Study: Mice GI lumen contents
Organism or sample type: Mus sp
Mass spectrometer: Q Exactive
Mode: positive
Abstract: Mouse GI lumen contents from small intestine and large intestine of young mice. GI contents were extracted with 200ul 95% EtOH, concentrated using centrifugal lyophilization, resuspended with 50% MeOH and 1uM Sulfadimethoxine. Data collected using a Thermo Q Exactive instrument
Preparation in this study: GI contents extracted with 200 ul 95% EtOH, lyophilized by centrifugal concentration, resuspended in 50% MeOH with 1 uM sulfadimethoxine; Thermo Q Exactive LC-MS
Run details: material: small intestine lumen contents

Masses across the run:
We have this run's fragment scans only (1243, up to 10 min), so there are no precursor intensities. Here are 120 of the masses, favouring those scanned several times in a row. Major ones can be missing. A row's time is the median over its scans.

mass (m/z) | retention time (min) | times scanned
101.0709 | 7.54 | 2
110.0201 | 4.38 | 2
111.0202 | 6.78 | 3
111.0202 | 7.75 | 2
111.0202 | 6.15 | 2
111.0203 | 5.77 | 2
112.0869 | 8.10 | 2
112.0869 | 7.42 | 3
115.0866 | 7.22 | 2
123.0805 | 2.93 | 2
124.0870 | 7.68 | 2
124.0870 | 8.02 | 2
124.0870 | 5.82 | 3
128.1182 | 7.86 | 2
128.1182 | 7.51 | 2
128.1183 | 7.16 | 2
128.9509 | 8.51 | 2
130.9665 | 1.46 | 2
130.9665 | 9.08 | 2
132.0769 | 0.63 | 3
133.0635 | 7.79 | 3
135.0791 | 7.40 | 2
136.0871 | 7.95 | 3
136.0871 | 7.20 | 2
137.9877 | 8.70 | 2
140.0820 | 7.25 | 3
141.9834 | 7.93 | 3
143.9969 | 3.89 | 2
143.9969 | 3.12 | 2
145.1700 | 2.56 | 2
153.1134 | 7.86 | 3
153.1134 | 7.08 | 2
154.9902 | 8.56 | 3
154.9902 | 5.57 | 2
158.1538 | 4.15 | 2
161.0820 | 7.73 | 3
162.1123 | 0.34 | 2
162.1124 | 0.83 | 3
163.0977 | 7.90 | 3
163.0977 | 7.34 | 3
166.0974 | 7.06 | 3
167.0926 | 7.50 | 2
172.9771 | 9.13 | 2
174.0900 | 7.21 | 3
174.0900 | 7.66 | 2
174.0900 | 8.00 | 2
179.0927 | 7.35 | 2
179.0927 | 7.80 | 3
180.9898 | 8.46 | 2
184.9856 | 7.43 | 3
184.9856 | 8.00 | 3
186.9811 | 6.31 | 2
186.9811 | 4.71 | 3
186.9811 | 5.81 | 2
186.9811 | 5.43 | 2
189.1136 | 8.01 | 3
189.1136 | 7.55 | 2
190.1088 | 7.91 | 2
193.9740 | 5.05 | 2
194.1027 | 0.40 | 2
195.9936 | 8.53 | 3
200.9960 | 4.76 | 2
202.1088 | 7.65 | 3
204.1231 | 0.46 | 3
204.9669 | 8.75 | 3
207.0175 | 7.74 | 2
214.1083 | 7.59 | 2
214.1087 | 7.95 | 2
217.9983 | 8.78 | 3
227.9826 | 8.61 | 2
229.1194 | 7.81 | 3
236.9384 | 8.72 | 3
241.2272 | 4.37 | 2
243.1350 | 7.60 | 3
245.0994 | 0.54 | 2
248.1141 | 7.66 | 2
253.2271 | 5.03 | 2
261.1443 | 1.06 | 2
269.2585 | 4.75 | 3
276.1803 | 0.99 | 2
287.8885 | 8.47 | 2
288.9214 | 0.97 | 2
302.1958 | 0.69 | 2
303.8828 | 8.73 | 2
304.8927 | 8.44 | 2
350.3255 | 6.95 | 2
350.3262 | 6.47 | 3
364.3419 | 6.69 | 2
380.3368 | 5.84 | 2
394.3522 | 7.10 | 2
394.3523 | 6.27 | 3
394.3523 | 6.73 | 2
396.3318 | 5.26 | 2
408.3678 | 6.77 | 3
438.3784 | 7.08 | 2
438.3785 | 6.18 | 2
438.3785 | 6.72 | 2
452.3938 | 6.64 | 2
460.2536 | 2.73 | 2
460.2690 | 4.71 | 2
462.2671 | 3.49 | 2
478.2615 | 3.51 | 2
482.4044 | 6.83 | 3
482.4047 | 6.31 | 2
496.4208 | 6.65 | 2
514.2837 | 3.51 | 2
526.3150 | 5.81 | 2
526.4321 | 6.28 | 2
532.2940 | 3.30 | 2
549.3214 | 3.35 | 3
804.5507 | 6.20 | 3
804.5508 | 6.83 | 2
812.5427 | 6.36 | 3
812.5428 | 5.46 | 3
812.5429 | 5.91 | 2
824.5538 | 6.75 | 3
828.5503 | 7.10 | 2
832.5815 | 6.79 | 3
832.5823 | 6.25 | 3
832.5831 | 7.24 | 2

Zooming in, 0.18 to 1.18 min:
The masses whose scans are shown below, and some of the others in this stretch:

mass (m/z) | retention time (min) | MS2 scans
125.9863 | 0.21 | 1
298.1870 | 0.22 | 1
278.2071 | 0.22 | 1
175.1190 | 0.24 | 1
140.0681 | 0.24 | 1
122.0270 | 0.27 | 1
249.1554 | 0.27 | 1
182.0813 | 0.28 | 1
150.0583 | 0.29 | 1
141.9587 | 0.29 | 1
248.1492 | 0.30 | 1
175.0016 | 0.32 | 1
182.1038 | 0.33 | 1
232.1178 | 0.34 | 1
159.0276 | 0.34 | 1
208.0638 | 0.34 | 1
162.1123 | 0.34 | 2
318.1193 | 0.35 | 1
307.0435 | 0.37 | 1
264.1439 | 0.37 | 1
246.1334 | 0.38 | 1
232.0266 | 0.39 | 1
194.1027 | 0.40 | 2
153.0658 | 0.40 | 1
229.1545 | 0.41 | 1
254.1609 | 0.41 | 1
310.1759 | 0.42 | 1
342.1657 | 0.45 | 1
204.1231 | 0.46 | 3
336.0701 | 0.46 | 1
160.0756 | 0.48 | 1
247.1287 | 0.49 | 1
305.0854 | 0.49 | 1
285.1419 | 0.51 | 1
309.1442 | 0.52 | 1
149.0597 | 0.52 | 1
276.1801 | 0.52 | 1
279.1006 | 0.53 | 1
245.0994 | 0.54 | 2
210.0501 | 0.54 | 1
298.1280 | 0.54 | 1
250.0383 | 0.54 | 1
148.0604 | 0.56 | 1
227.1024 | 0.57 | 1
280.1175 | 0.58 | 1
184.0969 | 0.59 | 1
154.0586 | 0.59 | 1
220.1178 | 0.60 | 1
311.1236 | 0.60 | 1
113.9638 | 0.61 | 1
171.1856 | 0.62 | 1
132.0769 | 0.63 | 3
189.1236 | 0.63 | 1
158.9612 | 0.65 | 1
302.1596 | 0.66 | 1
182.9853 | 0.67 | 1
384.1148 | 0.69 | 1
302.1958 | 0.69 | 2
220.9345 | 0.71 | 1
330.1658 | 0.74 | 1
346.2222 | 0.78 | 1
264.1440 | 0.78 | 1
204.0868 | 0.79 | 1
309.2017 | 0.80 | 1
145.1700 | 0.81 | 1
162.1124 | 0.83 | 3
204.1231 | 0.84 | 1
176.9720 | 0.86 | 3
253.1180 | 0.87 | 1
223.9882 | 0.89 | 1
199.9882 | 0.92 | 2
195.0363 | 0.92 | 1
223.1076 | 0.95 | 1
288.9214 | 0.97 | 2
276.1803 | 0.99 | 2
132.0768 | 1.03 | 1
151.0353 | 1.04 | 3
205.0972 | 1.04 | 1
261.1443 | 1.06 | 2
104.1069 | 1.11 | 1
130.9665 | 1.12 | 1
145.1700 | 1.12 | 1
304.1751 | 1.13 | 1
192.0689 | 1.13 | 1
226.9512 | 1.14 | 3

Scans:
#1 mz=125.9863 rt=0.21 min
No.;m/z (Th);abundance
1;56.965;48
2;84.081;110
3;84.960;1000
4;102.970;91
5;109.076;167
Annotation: Reads as inorganic or metal-containing ion.

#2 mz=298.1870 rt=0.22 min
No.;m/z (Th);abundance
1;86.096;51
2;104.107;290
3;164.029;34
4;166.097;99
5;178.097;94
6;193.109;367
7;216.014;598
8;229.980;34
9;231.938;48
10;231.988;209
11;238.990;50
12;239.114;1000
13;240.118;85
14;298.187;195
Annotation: Tentative composition C13H24N5O3+. Class: Carboxylic acids and derivatives. A better scan would help confirm this.
Chance of each structure for C13H24N5O3 [M]+: Diphthamide, C[N+](C)(C)C(CCc1nc(CC(N)C(=O)O)c[nH]1)C(N)=O: 16%; something else: 84%
Peak formulas, by exact mass: 86.096 = C5H12N+; 104.107 = C5H14NO+ loss of C8H10N4O2; 166.097 = C8H12N3O+ loss of C5H12N2O2; 178.097 = C9H12N3O+ loss of C4H12N2O2; 193.109 = C9H13N4O+ loss of C4H11NO2; 239.114 = C10H15N4O3+ loss of C3H9N; 298.187 = C13H24N5O3+ (precursor)

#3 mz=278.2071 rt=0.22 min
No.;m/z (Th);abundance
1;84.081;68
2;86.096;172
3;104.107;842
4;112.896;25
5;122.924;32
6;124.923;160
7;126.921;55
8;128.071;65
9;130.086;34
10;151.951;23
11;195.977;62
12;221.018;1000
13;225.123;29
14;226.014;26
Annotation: Tentative composition C12H28N3O4+. Another ion of the same compound would help confirm this. Some main peaks are unassigned, so the spectrum may be mixed.

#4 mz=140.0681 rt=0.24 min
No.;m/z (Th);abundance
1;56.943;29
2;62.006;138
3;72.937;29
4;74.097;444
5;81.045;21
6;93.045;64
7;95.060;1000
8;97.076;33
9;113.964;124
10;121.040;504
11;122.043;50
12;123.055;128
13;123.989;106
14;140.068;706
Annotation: Ion formula C5H11NNaO2+; adduct and structure open. Another ion of the same compound would help confirm this. Some main peaks are unassigned, so the spectrum may be mixed.

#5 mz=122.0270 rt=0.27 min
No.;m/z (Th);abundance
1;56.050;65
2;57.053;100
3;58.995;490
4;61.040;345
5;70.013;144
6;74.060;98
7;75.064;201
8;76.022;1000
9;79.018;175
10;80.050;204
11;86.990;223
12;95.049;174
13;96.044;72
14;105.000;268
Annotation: [M+H]+ of C3H7NO2S, probably Cysteine, NC(CS)C(=O)O. Class: Carboxylic acids and derivatives.
Chance of each structure for C3H7NO2S [M+H]+: Cysteine, NC(CS)C(=O)O: 76%; something else: 24%
Peak formulas, by exact mass: 56.050 = C3H6N+ loss of H2O2S; 58.995 = C2H3S+ loss of CH5NO2; 74.060 = C3H8NO+ loss of OS; 76.022 = C2H6NS+ loss of CH2O2; 86.990 = C3H3OS+ loss of H2O + NH3; 105.000 = C3H5O2S+ loss of NH3

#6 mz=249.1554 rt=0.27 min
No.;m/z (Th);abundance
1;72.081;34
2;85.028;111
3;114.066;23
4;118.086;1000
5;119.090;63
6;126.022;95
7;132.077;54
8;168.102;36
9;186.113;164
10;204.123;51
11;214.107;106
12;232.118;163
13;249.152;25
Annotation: Formula candidates: C9H21N4O4+ 0.13. Low-mass fragments fit 118.086 C5H12NO2+, 85.028 C4H5O2+.

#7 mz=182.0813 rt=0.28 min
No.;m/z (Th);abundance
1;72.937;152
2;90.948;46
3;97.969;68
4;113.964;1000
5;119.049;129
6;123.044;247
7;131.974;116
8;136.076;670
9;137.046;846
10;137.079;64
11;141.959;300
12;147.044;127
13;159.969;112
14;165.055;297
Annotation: Ion formula C9H12NO3+; adduct and structure open.

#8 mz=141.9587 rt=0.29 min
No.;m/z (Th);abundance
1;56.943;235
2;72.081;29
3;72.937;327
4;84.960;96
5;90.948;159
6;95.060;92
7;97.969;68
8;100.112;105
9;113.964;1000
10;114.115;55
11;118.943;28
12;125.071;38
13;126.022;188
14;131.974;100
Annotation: Reads as inorganic or metal-containing ion.

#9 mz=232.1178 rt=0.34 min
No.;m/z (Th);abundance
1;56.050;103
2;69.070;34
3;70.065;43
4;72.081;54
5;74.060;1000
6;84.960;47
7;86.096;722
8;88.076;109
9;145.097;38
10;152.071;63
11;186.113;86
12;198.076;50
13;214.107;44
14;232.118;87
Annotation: Ion formula C10H18NO5+; adduct and structure open. Class: Carboxylic acids and derivatives.
Peak formulas, by exact mass: 56.050 = C3H6N+ loss of C7H12O5; 70.065 = C4H8N+ loss of C6H10O5; 72.081 = C4H10N+ loss of C6H8O5; 74.060 = C3H8NO+ loss of C7H10O4; 86.096 = C5H12N+ loss of C5H6O5; 88.076 = C4H10NO+ loss of C6H8O4; 152.071 = C8H10NO2+; 186.113 = C9H16NO3+ loss of CH2O2; 198.076 = C9H12NO4+; 214.107 = C10H16NO4+ loss of H2O; 232.118 = C10H18NO5+ (precursor)

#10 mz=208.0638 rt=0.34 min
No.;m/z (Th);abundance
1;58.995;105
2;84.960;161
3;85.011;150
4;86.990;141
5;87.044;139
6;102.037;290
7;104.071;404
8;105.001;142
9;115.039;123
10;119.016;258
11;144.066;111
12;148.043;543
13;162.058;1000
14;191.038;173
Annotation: Ion formula C7H14NO4S+; adduct and structure open. Class: Carboxylic acids and derivatives.
Peak formulas, by exact mass: 58.995 = C2H3S+ loss of C5H11NO4; 85.011 = C4H5S+ loss of C3H9NO4; 86.990 = C3H3OS+ loss of C4H11NO3; 87.044 = C4H7O2+ loss of C3H7NO2S; 102.037 = C4H8NS+ loss of C3H6O4; 104.071 = C4H10NO2+ loss of C3H4O2S; 105.001 = C3H5O2S+ loss of C4H9NO2; 115.039 = C5H7O3+ loss of C2H7NOS; 119.016 = C4H7O2S+ loss of C3H7NO2; 144.066 = C6H10NO3+ loss of CH4OS; 148.043 = C5H10NO2S+ loss of C2H4O2; 162.058 = C6H12NO2S+ loss of CH2O2; 191.038 = C7H11O4S+ loss of NH3

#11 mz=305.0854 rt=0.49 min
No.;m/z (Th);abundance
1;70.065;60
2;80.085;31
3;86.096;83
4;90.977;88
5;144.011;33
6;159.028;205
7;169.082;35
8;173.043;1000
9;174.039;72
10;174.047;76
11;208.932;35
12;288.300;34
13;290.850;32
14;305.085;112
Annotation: Likely formula C11H14N4O5 ([M+Na]+, ion C11H14N4NaO5+).
Chance of each structure for C11H14N4O5 [M+Na]+: 1-Methylinosine, Cn1cnc2c(ncn2C2OC(CO)C(O)C2O)c1=O: 11%; 6-O-methylinosine, COc1ncnc2c1ncn2C1OC(CO)C(O)C1O: 5%; something else: 84%
Peak formulas, by exact mass: 70.065 = C4H8N+; 86.096 = C5H12N+; 159.028 = C5H4N4NaO+ loss of C6H10O4; 173.043 = C6H6N4NaO+ loss of C5H8O4; 174.039 = C6H8NO5+ loss of C5H6N3Na; 305.085 = C11H14N4NaO5+ (precursor)

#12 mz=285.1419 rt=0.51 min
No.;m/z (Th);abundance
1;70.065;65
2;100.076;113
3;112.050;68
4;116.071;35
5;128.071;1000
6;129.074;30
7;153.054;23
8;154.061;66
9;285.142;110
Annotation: Ion formula C11H22N2NaO5+; adduct and structure open. Another ion of the same compound would help confirm this.
Peak formulas, by exact mass: 70.065 = C4H8N+; 100.076 = C5H10NO+ loss of C6H12NNaO4; 128.071 = C6H10NO2+ loss of C5H12NNaO3; 285.142 = C11H22N2NaO5+ (precursor)

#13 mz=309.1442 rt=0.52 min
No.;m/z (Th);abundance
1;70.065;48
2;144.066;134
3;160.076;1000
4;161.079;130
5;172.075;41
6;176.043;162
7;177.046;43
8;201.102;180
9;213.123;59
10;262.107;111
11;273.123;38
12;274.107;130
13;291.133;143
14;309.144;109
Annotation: Likely formula C15H20N2O5 ([M+H]+, ion C15H21N2O5+).
Peak formulas, by exact mass: 70.065 = C4H8N+; 144.066 = C6H10NO3+ loss of C9H11NO2; 160.076 = C10H10NO+ loss of C5H11NO4; 172.075 = C11H10NO+ loss of C4H11NO4; 201.102 = C12H13N2O+ loss of C3H8O4; 213.123 = C10H17N2O3+ loss of C5H4O2; 262.107 = C14H16NO4+ loss of CH5NO; 274.107 = C15H16NO4+ loss of H2O + NH3; 291.133 = C15H19N2O4+ loss of H2O; 309.144 = C15H21N2O5+ (precursor)

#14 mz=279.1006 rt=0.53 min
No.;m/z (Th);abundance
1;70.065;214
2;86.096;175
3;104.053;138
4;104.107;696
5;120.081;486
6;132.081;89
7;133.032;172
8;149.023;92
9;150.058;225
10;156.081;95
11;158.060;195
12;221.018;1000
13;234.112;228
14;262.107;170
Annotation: Tentative composition C10H19N2O5S+.
Peak formulas, by exact mass: 70.065 = C4H8N+; 86.096 = C5H12N+ loss of C5H7NO5S; 104.053 = C4H10NS+ loss of C6H9NO5; 104.107 = C5H14NO+ loss of C5H5NO4S; 120.081 = C8H10N+; 132.081 = C9H10N+; 133.032 = C5H9O2S+ loss of C5H10N2O3; 149.023 = C8H5O3+; 150.058 = C5H12NO2S+ loss of C5H7NO3

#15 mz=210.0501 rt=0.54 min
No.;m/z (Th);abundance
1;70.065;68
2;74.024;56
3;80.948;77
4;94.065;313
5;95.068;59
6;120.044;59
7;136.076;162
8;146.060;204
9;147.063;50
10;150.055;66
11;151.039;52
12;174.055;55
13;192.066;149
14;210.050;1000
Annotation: Low-mass fragments fit 74.024 C2H4NO2+.

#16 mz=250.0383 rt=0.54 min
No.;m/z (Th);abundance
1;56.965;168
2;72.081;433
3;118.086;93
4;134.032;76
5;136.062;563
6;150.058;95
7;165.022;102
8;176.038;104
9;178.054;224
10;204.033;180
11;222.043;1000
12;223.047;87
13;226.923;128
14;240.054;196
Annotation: Likely calcium adduct ion: CaC10H12NO4+. A better scan would help confirm this.

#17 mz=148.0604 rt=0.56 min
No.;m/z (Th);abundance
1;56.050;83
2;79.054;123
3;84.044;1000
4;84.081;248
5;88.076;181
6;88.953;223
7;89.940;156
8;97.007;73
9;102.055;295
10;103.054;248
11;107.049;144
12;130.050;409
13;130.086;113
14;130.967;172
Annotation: [M+H]+ of C5H9NO4, probably glutamic acid, NC(CCC(=O)O)C(=O)O. Class: Carboxylic acids and derivatives. A better scan would help confirm this.
Chance of each structure for C5H9NO4 [M+H]+: glutamic acid, NC(CCC(=O)O)C(=O)O: 89%; something else: 11%
Peak formulas, by exact mass: 56.050 = C3H6N+ loss of C2H4O4; 84.044 = C4H6NO+ loss of CH2O2 + H2O; 102.055 = C4H8NO2+ loss of CH2O2; 130.050 = C5H8NO3+ loss of H2O

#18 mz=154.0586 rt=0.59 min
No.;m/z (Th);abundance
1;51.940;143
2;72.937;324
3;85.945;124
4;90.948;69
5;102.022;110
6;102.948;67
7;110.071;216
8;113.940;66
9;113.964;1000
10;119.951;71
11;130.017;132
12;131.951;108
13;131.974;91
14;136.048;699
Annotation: Ion formula C4H9N3NaO2+; adduct and structure open. Another ion of the same compound would help confirm this. Some main peaks are unassigned, so the spectrum may be mixed.

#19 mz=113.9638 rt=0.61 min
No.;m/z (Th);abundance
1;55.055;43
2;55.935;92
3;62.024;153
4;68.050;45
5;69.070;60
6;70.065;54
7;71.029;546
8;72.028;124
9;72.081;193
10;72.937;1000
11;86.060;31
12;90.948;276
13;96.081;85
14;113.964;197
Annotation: Likely iron adduct ion: FeC2H4NO+.

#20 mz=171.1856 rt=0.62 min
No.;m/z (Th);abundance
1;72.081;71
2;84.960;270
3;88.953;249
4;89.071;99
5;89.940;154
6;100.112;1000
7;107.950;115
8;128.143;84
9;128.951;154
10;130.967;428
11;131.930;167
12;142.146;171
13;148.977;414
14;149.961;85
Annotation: Likely formula C10H22N2 ([M+H]+, ion C10H23N2+). Some main peaks are unassigned, so the spectrum may be mixed.

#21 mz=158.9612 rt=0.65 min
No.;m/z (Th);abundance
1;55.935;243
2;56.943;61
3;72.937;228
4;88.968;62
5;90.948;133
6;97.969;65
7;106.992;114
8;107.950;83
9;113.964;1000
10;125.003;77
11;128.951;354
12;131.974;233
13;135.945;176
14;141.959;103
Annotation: Reads as inorganic or metal-containing ion.

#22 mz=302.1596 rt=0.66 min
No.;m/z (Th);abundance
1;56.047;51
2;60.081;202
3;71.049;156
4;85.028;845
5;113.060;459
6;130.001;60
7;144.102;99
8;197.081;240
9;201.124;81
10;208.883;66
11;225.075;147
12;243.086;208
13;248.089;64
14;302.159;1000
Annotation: Level 3: CAR 7:2;O2 | C14H23NO6 | [M+H]+. The places of the oxygens and of any double bond are not determined.
Peak formulas, by exact mass: 60.081 = C3H10N+; 71.049 = C4H7O+; 85.028 = C4H5O2+; 113.060 = C6H9O2+ loss of C8H15NO4; 144.102 = C7H14NO2+ loss of C7H10O4; 197.081 = C10H13O4+ loss of C4H11NO2; 225.075 = C11H13O5+; 243.086 = C11H15O6+ loss of C3H9N; 302.159 = C14H24NO6+ (precursor)

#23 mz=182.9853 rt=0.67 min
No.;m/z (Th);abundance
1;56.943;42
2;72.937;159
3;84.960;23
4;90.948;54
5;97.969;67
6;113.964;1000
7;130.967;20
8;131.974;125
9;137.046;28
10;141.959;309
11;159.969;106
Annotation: Reads as inorganic or metal-containing ion.

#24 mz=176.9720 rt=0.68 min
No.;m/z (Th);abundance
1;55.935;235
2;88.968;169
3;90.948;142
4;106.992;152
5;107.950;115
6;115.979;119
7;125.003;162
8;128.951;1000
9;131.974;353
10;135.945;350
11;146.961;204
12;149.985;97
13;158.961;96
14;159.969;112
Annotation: Reads as inorganic or metal-containing ion.

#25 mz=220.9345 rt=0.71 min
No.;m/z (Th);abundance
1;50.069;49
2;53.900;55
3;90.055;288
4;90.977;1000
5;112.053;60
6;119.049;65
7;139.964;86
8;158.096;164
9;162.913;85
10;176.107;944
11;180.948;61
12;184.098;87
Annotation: Reads as inorganic or metal-containing ion. A better scan would help confirm this.

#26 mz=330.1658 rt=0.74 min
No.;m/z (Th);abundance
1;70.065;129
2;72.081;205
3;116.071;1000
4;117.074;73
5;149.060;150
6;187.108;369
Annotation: [M+H]+ of C14H23N3O6; a weak lead is Asp-Val-Pro, CC(C)C(NC(=O)C(N)CC(=O)O)C(=O)N1CCCC1C(=O)O or something close to it. Class: Carboxylic acids and derivatives.
Peak formulas, by exact mass: 70.065 = C4H8N+; 72.081 = C4H10N+; 116.071 = C5H10NO2+; 149.060 = C9H9O2+ loss of C5H15N3O4; 187.108 = C8H15N2O3+ loss of C6H9NO3

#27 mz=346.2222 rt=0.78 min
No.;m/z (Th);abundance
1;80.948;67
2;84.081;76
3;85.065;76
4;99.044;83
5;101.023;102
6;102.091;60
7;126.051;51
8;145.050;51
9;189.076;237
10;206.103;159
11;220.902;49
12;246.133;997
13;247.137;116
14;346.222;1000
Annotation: Likely formula C17H31NO6 ([M+H]+, ion C17H32NO6+).
Chance of each structure for C17H31NO6 [M+H]+: COC(=O)CC(OCCN1C(C)(C)CC(O)CC1(C)C)C(=O)OC: 14%; CC1(C)CC(O)CC(C)(C)N1CCOC(=O)CCC(=O)OCCO (in silico): 10%; CC1(C)CC(O)CC(C)(C)N1CCOCCOC(=O)CCC(=O)O (in silico): 5%; something else: 71%
Peak formulas, by exact mass: 84.081 = C5H10N+; 85.065 = C5H9O+; 99.044 = C5H7O2+; 101.023 = C4H5O3+; 102.091 = C5H12NO+; 145.050 = C6H9O4+; 189.076 = C8H13O5+ loss of C9H19NO; 206.103 = C8H16NO5+ loss of C9H16O; 246.133 = C11H20NO5+ loss of C6H12O; 346.222 = C17H32NO6+ (precursor)

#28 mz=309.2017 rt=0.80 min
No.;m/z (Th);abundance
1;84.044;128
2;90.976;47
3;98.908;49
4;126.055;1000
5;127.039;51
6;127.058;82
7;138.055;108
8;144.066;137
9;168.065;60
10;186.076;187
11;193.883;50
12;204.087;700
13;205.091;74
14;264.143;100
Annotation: [M+NH4]+ of C13H25NO6; a weak lead is CCCC(C)OC1OC(CO)C(O)C(O)C1NC(C)=O or something close to it. Class: Organooxygen compounds.
Chance of each structure for C13H25NO6 [M+NH4]+: CCCC(C)OC1OC(CO)C(O)C(O)C1NC(C)=O: 24%; CCCCCOC1OC(CO)C(O)C(O)C1NC(C)=O: 17%; CC(=O)NC1C(OCCC(C)C)OC(CO)C(O)C1O: 6%; CCC(C)(C)OC1OC(CO)C(O)C(O)C1NC(C)=O: 3%; something else: 50%
Peak formulas, by exact mass: 84.044 = C4H6NO+; 126.055 = C6H8NO2+; 127.039 = C6H7O3+; 138.055 = C7H8NO2+; 144.066 = C6H10NO3+; 168.065 = C8H10NO3+; 264.143 = C11H22NO6+ loss of C2H7N

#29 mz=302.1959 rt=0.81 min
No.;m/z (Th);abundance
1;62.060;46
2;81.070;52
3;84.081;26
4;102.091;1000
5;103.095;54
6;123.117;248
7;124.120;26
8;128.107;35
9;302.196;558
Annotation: [M+H]+ of C15H27NO5; best candidate, uncertain: CC1(C)CC(OC(=O)CCC(=O)O)CC(C)(C)N1CCO.
Chance of each structure for C15H27NO5 [M+H]+: CC1(C)CC(OC(=O)CCC(=O)O)CC(C)(C)N1CCO: 66%; CC1(C)CC(O)CC(C)(C)N1CCOC(=O)CCC(=O)O: 5%; CCON1C(C)(C)CC(OC(=O)CCC(=O)O)CC1(C)C: 4%; CC(O)N1C(C)(C)CC(OC(=O)CCC(=O)O)CC1(C)C: 3%; something else: 22%
Peak formulas, by exact mass: 62.060 = C2H8NO+; 81.070 = C6H9+; 102.091 = C5H12NO+; 123.117 = C9H15+ loss of C6H13NO5; 302.196 = C15H28NO5+ (precursor)

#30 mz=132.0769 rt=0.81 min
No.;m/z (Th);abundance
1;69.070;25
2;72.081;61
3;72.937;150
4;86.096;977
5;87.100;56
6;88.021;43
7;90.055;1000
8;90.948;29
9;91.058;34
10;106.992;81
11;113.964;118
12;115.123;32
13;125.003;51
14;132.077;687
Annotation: [M+H]+ of C4H9N3O2, probably Creatine, CN(CC(=O)O)C(=N)N.

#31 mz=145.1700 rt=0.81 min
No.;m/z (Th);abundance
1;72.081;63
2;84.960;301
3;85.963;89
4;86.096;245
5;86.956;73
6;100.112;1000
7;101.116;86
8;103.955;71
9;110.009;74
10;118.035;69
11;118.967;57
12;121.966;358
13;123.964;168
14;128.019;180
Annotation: Likely formula C8H20N2 ([M+H]+, ion C8H21N2+). Class: Organonitrogen compounds.
Chance of each structure for C8H20N2 [M+H]+: N,N'-diethylbutane-1,4-diamine, CCNCCCCNCC: 26%; something else: 74%
Peak formulas, by exact mass: 72.081 = C4H10N+ loss of C4H11N; 86.096 = C5H12N+ loss of C3H9N; 100.112 = C6H14N+ loss of C2H7N

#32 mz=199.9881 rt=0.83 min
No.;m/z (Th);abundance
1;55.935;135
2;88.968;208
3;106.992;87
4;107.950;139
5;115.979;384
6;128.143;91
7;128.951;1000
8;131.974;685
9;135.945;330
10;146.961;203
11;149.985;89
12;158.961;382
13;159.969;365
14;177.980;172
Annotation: Reads as inorganic or metal-containing ion.

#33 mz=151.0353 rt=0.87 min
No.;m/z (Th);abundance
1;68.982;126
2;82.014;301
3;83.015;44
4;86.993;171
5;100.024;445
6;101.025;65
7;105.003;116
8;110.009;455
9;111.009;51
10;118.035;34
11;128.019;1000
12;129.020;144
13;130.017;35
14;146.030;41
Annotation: Likely magnesium adduct ion: MgC5H7N2O2+.

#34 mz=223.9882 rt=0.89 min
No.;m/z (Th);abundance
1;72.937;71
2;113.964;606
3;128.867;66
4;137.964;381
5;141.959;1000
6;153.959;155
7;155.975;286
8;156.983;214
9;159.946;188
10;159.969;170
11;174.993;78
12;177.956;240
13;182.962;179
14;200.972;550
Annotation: Reads as inorganic or metal-containing ion.

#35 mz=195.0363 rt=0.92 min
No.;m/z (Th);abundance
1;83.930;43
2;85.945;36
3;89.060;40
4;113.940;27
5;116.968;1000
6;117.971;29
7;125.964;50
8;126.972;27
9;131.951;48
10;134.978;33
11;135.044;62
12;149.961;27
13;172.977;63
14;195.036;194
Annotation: Reads as inorganic or metal-containing ion.

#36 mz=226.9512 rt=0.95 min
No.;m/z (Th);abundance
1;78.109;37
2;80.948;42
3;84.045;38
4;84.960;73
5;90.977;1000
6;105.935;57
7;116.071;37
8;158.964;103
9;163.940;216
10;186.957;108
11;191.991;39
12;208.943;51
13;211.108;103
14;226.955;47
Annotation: Reads as salt cluster ion.

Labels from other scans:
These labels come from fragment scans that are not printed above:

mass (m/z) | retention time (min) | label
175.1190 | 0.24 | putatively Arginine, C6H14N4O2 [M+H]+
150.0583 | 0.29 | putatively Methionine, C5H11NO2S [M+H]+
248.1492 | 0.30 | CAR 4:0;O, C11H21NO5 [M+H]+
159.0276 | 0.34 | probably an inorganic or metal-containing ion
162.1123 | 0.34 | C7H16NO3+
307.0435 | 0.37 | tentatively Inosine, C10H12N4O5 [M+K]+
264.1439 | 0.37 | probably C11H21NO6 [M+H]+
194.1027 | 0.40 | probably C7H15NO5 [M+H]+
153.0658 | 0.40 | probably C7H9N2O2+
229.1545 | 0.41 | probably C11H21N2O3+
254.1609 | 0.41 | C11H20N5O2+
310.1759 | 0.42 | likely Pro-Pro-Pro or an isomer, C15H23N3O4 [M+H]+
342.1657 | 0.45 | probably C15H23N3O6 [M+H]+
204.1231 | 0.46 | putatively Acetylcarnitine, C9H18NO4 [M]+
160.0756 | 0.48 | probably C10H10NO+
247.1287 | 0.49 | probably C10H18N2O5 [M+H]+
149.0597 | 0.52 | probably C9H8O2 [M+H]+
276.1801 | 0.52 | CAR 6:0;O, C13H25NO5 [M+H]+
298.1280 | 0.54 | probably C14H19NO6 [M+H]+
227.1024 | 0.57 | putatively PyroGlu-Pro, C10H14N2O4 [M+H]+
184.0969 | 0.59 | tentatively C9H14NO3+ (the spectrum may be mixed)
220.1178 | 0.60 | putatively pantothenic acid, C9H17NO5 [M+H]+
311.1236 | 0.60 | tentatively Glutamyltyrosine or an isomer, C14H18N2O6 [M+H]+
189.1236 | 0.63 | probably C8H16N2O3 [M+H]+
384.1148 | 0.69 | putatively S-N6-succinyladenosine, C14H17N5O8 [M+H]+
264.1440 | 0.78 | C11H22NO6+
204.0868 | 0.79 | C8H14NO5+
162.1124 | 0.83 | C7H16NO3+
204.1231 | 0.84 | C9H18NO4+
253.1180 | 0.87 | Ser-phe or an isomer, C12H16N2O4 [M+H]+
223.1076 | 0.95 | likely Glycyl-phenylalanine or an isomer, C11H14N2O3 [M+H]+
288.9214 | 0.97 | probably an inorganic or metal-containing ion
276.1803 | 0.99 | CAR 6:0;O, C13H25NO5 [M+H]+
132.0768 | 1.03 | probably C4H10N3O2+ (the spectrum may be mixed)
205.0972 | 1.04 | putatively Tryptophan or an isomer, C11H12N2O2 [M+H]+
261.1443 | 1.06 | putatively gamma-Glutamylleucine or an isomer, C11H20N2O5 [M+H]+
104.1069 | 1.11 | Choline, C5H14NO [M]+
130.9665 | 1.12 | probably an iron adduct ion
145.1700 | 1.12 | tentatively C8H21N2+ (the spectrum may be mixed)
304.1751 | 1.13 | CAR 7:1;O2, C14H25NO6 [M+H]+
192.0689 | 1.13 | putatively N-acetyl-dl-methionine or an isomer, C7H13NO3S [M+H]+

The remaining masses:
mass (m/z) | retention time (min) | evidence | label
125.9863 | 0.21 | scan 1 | probably an inorganic or metal-containing ion
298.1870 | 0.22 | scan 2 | tentatively C13H24N5O3+
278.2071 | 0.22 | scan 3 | tentatively C12H28N3O4+ (the spectrum may be mixed)
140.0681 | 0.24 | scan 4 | probably C5H11NNaO2+ (the spectrum may be mixed)
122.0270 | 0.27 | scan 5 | likely Cysteine, C3H7NO2S [M+H]+
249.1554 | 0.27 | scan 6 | not assigned
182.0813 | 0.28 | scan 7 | probably C9H12NO3+
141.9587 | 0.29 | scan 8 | probably an inorganic or metal-containing ion
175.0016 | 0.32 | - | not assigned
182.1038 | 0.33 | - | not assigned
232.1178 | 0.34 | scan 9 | C10H18NO5+
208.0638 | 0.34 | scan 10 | C7H14NO4S+
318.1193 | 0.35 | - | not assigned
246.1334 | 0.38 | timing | probably [M+H-H2O]+ of the molecule that gives 264.1439 (C11H21NO6)
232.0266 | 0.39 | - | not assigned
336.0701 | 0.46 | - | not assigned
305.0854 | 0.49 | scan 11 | probably C11H14N4O5 [M+Na]+
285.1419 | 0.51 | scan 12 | probably C11H22N2NaO5+
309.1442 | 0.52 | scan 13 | probably C15H20N2O5 [M+H]+
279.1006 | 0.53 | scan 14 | tentatively C10H19N2O5S+
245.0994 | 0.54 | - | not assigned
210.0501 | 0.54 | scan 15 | not assigned
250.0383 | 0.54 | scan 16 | probably a calcium adduct ion
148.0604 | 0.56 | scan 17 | likely glutamic acid, C5H9NO4 [M+H]+
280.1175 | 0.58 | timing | probably [M+H-H2O]+ of the molecule that gives 298.1280 (C14H19NO6)
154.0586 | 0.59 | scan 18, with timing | probably [M+Na]+ of the molecule that gives 132.0769 (likely Creatine)
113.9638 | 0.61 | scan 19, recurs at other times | probably an iron adduct ion (perhaps background, or a peak's tail)
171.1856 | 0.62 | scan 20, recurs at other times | probably C10H22N2 [M+H]+ (the spectrum may be mixed) (perhaps background, or a peak's tail)
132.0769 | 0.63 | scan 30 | likely Creatine, C4H9N3O2 [M+H]+
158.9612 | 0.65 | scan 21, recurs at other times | probably an inorganic or metal-containing ion (perhaps background, or a peak's tail)
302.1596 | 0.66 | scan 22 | CAR 7:2;O2, C14H23NO6 [M+H]+
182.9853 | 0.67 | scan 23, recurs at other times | probably an inorganic or metal-containing ion (perhaps background, or a peak's tail)
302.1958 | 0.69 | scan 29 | tentatively CC1(C)CC(OC(=O)CCC(=O)O)CC(C)(C)N1CCO, C15H27NO5 [M+H]+, usually a lab contaminant
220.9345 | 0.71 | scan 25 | probably an inorganic or metal-containing ion
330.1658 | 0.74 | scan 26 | tentatively Asp-Val-Pro or an isomer, C14H23N3O6 [M+H]+
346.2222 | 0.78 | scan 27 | probably C17H31NO6 [M+H]+
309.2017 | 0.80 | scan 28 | tentatively CCCC(C)OC1OC(CO)C(O)C(O)C1NC(C)=O or an isomer, C13H25NO6 [M+NH4]+
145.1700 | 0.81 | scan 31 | probably C8H20N2 [M+H]+
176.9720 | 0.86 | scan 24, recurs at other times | probably an inorganic or metal-containing ion (perhaps background, or a peak's tail)
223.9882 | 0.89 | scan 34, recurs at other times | probably an inorganic or metal-containing ion (perhaps background, or a peak's tail)
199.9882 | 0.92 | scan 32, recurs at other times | probably an inorganic or metal-containing ion (perhaps background, or a peak's tail)
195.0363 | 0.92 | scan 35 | probably an inorganic or metal-containing ion
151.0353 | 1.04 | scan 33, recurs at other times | probably a magnesium adduct ion (perhaps background, or a peak's tail)
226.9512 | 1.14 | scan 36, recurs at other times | probably a salt cluster ion (perhaps background, or a peak's tail)

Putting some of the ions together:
- At 0.37 min, 2 masses probably come from one molecule, C11H21NO6: 264.1439 [M+H]+ and 246.1334 [M+H-H2O]+.
- At 0.54 min, 2 masses probably come from one molecule, C14H19NO6: 298.1280 [M+H]+ and 280.1175 [M+H-H2O]+.
- At 0.63 min, 2 masses probably come from one molecule, likely Creatine (C4H9N3O2): 132.0769 [M+H]+ and 154.0586 [M+Na]+.